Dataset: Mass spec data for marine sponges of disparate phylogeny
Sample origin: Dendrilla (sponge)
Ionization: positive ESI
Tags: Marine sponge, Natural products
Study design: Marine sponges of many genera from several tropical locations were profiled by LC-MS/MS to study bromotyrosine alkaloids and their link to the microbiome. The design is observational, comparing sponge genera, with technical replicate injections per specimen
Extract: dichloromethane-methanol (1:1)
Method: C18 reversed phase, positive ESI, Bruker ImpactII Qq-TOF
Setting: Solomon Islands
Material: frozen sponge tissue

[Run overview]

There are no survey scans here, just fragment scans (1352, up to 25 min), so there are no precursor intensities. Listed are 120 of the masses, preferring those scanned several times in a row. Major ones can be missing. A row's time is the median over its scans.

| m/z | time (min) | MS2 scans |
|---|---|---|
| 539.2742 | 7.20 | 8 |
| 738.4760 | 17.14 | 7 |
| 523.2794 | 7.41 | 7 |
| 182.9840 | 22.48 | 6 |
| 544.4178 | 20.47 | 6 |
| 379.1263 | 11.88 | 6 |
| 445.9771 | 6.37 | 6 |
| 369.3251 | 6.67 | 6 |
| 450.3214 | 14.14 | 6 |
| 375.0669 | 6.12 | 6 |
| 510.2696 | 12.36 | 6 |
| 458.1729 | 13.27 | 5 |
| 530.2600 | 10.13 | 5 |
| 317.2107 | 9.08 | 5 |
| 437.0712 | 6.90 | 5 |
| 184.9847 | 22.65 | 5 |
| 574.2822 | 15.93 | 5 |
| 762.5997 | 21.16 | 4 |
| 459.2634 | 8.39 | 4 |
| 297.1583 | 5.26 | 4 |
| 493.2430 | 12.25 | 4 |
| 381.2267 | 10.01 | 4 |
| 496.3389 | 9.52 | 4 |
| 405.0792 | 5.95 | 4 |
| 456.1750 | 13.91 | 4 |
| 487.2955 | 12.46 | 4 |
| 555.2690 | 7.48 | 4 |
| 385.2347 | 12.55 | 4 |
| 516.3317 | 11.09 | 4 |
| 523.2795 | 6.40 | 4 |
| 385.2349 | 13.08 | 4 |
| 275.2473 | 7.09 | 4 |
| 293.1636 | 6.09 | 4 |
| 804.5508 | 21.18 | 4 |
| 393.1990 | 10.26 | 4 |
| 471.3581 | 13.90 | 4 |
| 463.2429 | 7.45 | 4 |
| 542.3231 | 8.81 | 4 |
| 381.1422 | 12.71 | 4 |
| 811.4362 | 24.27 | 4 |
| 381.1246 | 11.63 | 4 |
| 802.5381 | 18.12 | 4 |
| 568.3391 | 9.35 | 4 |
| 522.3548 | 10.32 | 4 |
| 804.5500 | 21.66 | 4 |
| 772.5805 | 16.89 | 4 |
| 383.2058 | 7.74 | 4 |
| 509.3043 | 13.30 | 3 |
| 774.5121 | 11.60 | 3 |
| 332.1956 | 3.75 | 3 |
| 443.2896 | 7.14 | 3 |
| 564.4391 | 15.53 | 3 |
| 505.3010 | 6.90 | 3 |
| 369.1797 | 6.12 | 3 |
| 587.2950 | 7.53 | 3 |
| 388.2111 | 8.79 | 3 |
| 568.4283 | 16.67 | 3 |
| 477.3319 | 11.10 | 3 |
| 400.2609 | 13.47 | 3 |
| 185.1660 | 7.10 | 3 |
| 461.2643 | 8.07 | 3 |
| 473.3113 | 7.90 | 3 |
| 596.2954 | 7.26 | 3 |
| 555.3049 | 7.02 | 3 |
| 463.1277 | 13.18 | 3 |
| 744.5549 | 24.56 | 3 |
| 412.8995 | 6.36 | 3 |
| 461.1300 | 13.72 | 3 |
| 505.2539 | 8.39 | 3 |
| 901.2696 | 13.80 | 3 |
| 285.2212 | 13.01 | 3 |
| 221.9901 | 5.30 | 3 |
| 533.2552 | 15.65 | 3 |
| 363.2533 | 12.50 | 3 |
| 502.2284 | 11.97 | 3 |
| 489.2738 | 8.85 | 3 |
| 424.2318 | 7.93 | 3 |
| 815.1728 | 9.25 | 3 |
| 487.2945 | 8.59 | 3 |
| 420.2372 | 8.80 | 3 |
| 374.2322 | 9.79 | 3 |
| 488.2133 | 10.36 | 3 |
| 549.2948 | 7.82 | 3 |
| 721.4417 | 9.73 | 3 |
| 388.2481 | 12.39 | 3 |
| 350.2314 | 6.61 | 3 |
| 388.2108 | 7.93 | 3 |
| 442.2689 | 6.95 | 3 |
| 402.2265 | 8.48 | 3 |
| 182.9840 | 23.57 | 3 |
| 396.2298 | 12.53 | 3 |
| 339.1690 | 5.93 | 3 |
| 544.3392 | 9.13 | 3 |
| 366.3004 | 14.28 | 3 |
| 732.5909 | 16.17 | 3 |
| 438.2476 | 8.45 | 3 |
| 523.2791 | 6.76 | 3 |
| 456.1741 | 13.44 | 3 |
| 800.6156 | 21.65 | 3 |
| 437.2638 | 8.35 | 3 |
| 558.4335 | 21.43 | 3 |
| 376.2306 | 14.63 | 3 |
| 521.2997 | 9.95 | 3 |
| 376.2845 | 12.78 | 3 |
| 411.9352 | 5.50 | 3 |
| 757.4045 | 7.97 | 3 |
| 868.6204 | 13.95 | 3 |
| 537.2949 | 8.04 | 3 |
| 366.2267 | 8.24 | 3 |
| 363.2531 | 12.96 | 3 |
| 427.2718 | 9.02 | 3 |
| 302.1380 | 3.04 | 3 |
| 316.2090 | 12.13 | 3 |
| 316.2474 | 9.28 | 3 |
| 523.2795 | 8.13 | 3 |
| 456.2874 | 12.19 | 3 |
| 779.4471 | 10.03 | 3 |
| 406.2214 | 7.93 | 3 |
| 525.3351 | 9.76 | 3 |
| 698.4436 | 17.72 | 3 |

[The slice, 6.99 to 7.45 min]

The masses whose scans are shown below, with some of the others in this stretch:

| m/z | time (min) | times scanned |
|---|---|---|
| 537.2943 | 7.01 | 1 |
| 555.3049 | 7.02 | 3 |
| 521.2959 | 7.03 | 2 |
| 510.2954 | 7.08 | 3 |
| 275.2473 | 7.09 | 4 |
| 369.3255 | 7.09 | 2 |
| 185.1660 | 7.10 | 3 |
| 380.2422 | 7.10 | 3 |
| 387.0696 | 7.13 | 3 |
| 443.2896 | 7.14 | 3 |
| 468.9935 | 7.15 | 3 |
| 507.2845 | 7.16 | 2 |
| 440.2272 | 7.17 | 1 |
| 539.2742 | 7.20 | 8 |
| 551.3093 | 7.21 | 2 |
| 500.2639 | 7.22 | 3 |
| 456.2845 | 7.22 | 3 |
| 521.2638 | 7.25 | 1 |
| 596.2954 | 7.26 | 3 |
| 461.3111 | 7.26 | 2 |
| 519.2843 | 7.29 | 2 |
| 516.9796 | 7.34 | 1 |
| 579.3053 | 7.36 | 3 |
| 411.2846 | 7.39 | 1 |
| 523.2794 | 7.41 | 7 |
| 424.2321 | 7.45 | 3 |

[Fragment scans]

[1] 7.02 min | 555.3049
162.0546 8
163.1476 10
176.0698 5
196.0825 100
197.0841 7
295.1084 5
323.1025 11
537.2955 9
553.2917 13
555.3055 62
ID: Candidate ion formulas, none certain: C31H43N2O7+, score 0.36. Low-mass fragments fit 163.1476 C12H19+.

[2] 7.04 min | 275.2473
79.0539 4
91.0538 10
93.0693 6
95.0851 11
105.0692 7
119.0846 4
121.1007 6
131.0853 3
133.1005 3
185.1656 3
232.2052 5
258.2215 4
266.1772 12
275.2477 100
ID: C18H31N2+; most likely C18H30N2 as [M+H]+. No structure assigned.
Possible structures for C18H30N2 [M+H]+ (probability):
- 4,13-diazapentacyclo[9.7.1.12,6.015,19.010,20]icosane, C1CC2CNCC3C4CCCC5CNCC(C(C1)C23)C54 (9%)
- CCC1(CN)C2CC(C3C4C=CC(C4)C32)C1(CC)CN (5%)
- not listed (86%)

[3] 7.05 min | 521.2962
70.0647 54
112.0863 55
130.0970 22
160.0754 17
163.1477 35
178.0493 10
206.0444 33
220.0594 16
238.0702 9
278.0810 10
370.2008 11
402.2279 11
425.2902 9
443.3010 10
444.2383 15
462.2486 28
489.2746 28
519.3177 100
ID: Low-mass fragments fit 163.1477 C12H19+, 70.0647 C4H8N+. Possible markers: 70.0647 (proline immonium).

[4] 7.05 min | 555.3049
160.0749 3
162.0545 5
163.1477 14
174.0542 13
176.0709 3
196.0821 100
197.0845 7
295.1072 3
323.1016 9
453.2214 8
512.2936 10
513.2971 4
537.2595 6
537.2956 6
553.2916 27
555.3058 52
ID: Candidate ion formulas, none certain: C29H44N2NaO7+, score 0.19. Low-mass fragments fit 163.1477 C12H19+.

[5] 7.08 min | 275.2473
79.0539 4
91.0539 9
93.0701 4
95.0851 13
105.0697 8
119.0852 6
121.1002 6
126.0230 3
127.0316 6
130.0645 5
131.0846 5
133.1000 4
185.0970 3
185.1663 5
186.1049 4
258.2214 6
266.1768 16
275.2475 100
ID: C18H31N2+; most likely C18H30N2 as [M+H]+. No structure assigned.
Possible structures for C18H30N2 [M+H]+ (probability):
- 4,13-diazapentacyclo[9.7.1.12,6.015,19.010,20]icosane, C1CC2CNCC3C4CCCC5CNCC(C(C1)C23)C54 (9%)
- CCC1(CN)C2CC(C3C4C=CC(C4)C32)C1(CC)CN (5%)
- not listed (86%)

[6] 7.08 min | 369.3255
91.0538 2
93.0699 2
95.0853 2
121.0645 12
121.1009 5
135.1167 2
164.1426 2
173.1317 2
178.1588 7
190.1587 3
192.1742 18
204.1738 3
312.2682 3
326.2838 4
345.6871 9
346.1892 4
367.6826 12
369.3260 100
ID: Ion formula probably C25H41N2+.
Possible structures for C25H40N2 [M+H]+ (probability):
- Haliclonadiamine, C1=CC2C(CC3CCCCC32)NCCCNC2CC3CCCCC3C2C=C1 (15%)
- not listed (85%)

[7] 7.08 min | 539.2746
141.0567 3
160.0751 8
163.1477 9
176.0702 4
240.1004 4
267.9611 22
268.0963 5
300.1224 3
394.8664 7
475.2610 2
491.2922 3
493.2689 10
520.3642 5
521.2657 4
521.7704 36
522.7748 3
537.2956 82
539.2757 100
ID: Neutral losses: CH2O2 to 493.2689. Low-mass fragments fit 163.1477 C12H19+.

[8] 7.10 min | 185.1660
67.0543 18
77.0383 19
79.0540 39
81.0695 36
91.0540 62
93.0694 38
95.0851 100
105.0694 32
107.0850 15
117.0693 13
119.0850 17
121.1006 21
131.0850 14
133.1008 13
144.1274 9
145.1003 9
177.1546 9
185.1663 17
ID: Candidate ion formulas, none certain: C10H21N2O+, score 0.31. Low-mass fragments fit 95.0851 C7H11+, 81.0695 C6H9+, 67.0543 C5H7+.

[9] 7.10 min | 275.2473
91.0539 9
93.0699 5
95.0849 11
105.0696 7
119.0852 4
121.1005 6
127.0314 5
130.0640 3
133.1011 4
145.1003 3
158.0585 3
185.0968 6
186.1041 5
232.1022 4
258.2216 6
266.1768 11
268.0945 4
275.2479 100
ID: Peaks explained: 105.0696 C8H9+, 95.0849 C7H11+, 91.0539 C7H7+. C18H31N2+; most likely C18H30N2 as [M+H]+. No structure assigned.
Possible structures for C18H30N2 [M+H]+ (probability):
- 4,13-diazapentacyclo[9.7.1.12,6.015,19.010,20]icosane, C1CC2CNCC3C4CCCC5CNCC(C(C1)C23)C54 (8%)
- CCC1(CN)C2CC(C3C4C=CC(C4)C32)C1(CC)CN (5%)
- not listed (87%)

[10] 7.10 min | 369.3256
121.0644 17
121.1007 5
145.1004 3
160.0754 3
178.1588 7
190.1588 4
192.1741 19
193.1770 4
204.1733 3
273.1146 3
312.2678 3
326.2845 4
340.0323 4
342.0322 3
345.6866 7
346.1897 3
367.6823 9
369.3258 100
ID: Ion formula probably C25H41N2+.
Possible structures for C25H40N2 [M+H]+ (probability):
- Haliclonadiamine, C1=CC2C(CC3CCCCC32)NCCCNC2CC3CCCCC3C2C=C1 (15%)
- not listed (85%)

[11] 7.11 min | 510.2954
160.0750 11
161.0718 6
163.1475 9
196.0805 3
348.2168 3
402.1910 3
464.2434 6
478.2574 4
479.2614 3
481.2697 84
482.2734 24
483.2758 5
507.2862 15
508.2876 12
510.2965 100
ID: Candidate ion formulas, none certain: C29H40N3O5+, score 0.14.

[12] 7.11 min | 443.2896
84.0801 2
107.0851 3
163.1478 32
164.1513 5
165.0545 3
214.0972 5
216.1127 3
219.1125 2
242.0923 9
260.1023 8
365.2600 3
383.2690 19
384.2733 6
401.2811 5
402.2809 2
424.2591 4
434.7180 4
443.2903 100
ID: Fragment formulas: 401.2811 C24H37N2O3+, 383.2690 C24H35N2O2+, 163.1478 C12H19+. Ion formula probably C26H39N2O4+.

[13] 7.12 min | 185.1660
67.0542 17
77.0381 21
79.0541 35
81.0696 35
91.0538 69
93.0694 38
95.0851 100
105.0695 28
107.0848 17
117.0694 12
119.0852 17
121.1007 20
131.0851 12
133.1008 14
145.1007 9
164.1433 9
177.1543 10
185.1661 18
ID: Candidate ion formulas, none certain: C10H21N2O+, score 0.28. Low-mass fragments fit 95.0851 C7H11+, 81.0696 C6H9+, 67.0542 C5H7+.

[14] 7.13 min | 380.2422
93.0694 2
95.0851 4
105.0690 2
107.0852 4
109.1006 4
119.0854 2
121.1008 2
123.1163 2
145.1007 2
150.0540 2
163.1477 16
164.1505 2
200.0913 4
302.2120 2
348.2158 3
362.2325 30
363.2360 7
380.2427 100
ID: C21H34NO5+; most likely C21H33NO5 as [M+H]+. No structure assigned.

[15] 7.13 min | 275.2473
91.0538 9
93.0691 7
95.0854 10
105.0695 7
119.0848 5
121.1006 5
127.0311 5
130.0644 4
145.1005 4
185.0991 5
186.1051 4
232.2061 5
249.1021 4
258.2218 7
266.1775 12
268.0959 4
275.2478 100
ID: C18H31N2+; most likely C18H30N2 as [M+H]+. No structure assigned.
Possible structures for C18H30N2 [M+H]+ (probability):
- 4,13-diazapentacyclo[9.7.1.12,6.015,19.010,20]icosane, C1CC2CNCC3C4CCCC5CNCC(C(C1)C23)C54 (9%)
- CCC1(CN)C2CC(C3C4C=CC(C4)C32)C1(CC)CN (5%)
- not listed (86%)

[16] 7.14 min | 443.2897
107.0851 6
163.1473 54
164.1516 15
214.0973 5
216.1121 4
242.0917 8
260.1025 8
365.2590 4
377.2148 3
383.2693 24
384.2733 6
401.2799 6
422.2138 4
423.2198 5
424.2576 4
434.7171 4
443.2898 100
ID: Peaks explained: 401.2799 C24H37N2O3+, 383.2693 C24H35N2O2+, 163.1473 C12H19+, 107.0851 C8H11+. Ion formula probably C26H39N2O4+.

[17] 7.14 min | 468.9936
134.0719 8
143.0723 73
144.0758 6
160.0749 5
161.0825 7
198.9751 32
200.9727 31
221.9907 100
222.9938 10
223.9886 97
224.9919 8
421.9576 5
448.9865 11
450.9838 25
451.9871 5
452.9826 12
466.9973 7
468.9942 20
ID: Neutral losses: H2O to 450.9838, HF to 448.9865.

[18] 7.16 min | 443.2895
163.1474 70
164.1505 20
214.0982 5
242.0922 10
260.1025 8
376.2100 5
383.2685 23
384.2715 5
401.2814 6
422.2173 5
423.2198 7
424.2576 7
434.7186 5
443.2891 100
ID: Fragment formulas: 401.2814 C24H37N2O3+, 383.2685 C24H35N2O2+, 163.1474 C12H19+. Ion formula probably C26H39N2O4+.

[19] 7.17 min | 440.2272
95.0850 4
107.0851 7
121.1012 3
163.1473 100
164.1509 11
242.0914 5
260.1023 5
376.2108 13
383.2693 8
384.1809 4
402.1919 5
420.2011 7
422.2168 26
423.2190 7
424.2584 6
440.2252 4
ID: Candidate ion formulas, none certain: C22H34NO8+, score 0.88. The first would be C22H33NO8 as [M+H]+. Neutral losses: H2O to 422.2168, CH2O2 + H2O to 376.2108. Low-mass fragments fit 107.0851 C8H11+.

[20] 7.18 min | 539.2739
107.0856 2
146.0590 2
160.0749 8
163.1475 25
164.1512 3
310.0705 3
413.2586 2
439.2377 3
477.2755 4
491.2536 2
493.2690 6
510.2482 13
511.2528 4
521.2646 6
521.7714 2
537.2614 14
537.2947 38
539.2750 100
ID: Neutral losses: H2O to 521.2646, CH2O2 to 493.2690. Low-mass fragments fit 107.0856 C8H11+.

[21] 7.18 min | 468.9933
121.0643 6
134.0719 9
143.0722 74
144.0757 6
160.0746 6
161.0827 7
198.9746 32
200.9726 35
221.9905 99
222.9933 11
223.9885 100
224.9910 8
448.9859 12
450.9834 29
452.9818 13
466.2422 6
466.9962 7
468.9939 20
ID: Neutral losses: H2O to 450.9834, HF to 448.9859.

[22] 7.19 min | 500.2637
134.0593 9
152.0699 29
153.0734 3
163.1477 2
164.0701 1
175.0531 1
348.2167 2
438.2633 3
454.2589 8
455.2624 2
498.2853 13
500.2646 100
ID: Neutral losses: CH2O2 to 454.2589. Low-mass fragments fit 163.1477 C12H19+.

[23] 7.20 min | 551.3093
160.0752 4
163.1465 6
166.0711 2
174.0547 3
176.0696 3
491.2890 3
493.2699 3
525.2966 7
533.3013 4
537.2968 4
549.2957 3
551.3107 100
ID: Ion formula probably C32H43N2O6+.

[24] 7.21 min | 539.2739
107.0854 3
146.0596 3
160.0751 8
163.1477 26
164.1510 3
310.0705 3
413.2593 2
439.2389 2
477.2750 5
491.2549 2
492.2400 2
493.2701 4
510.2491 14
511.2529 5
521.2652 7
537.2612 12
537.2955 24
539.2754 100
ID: Neutral losses: H2O to 521.2652, CH2O2 to 493.2701. Low-mass fragments fit 163.1477 C12H19+, 107.0854 C8H11+.

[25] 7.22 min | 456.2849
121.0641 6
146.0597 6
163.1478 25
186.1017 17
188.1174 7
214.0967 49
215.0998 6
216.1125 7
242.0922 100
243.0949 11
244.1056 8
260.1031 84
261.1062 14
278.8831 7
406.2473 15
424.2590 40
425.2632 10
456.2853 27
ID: Candidate ion formulas, none certain: C26H38N3O4+, score 0.58. The first would be C26H37N3O4 as [M+H]+. Neutral losses: CH4O to 424.2590. Low-mass fragments fit 163.1478 C12H19+.

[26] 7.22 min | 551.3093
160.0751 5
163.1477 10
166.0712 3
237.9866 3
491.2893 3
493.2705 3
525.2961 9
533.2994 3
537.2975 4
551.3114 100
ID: Ion formula probably C32H43N2O6+.

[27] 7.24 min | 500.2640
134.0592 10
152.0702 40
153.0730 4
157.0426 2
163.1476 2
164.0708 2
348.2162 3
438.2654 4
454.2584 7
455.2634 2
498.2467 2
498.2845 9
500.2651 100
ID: Neutral losses: CH2O2 to 454.2584. Low-mass fragments fit 163.1476 C12H19+.

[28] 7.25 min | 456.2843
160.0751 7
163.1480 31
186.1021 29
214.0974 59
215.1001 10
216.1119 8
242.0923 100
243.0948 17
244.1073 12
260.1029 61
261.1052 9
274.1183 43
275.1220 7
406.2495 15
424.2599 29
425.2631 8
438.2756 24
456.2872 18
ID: Candidate ion formulas, none certain: C26H38N3O4+, score 0.64. The first would be C26H37N3O4 as [M+H]+. Neutral losses: H2O to 438.2756, CH4O to 424.2599. Low-mass fragments fit 163.1480 C12H19+.

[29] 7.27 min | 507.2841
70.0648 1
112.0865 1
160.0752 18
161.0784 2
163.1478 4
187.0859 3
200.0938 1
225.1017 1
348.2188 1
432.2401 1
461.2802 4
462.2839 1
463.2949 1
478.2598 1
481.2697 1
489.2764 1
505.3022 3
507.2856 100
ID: Assigned product ions: 461.2802 C29H37N2O3+, 187.0859 C11H11N2O+, 163.1478 C12H19+, 160.0752 C10H10NO+. Ion formula probably C30H39N2O5+.

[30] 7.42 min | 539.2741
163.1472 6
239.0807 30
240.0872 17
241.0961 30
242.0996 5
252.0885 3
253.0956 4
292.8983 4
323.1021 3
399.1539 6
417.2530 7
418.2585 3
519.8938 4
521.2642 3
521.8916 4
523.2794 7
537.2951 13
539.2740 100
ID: Candidate ion formulas, none certain: C30H39N2O7+, score 0.14.

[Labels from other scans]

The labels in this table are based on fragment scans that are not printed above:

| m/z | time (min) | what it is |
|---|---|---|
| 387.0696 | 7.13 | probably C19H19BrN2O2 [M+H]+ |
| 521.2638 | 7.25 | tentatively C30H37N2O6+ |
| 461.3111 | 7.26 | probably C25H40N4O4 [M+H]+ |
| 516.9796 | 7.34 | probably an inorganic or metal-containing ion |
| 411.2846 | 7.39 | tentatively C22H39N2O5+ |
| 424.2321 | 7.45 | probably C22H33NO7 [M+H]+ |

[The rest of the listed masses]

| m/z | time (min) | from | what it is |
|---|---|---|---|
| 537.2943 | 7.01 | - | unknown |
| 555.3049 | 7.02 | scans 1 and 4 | unknown |
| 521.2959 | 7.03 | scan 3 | unknown |
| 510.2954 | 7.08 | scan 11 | unknown |
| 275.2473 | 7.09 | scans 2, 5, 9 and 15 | probably C18H30N2 [M+H]+ |
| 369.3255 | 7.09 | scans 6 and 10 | tentatively C25H41N2+ |
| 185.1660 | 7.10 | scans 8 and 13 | unknown |
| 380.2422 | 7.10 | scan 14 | probably C21H33NO5 [M+H]+ |
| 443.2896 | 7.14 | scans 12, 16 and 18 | tentatively C26H39N2O4+ |
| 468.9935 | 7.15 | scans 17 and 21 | unknown |
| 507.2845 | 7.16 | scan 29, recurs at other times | tentatively C30H39N2O5+ (perhaps background, or a peak's tail) |
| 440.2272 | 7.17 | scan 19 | unknown |
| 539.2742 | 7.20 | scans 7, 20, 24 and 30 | unknown |
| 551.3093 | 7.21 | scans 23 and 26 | tentatively C32H43N2O6+ |
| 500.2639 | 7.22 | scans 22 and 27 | unknown |
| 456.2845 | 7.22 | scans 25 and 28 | unknown |
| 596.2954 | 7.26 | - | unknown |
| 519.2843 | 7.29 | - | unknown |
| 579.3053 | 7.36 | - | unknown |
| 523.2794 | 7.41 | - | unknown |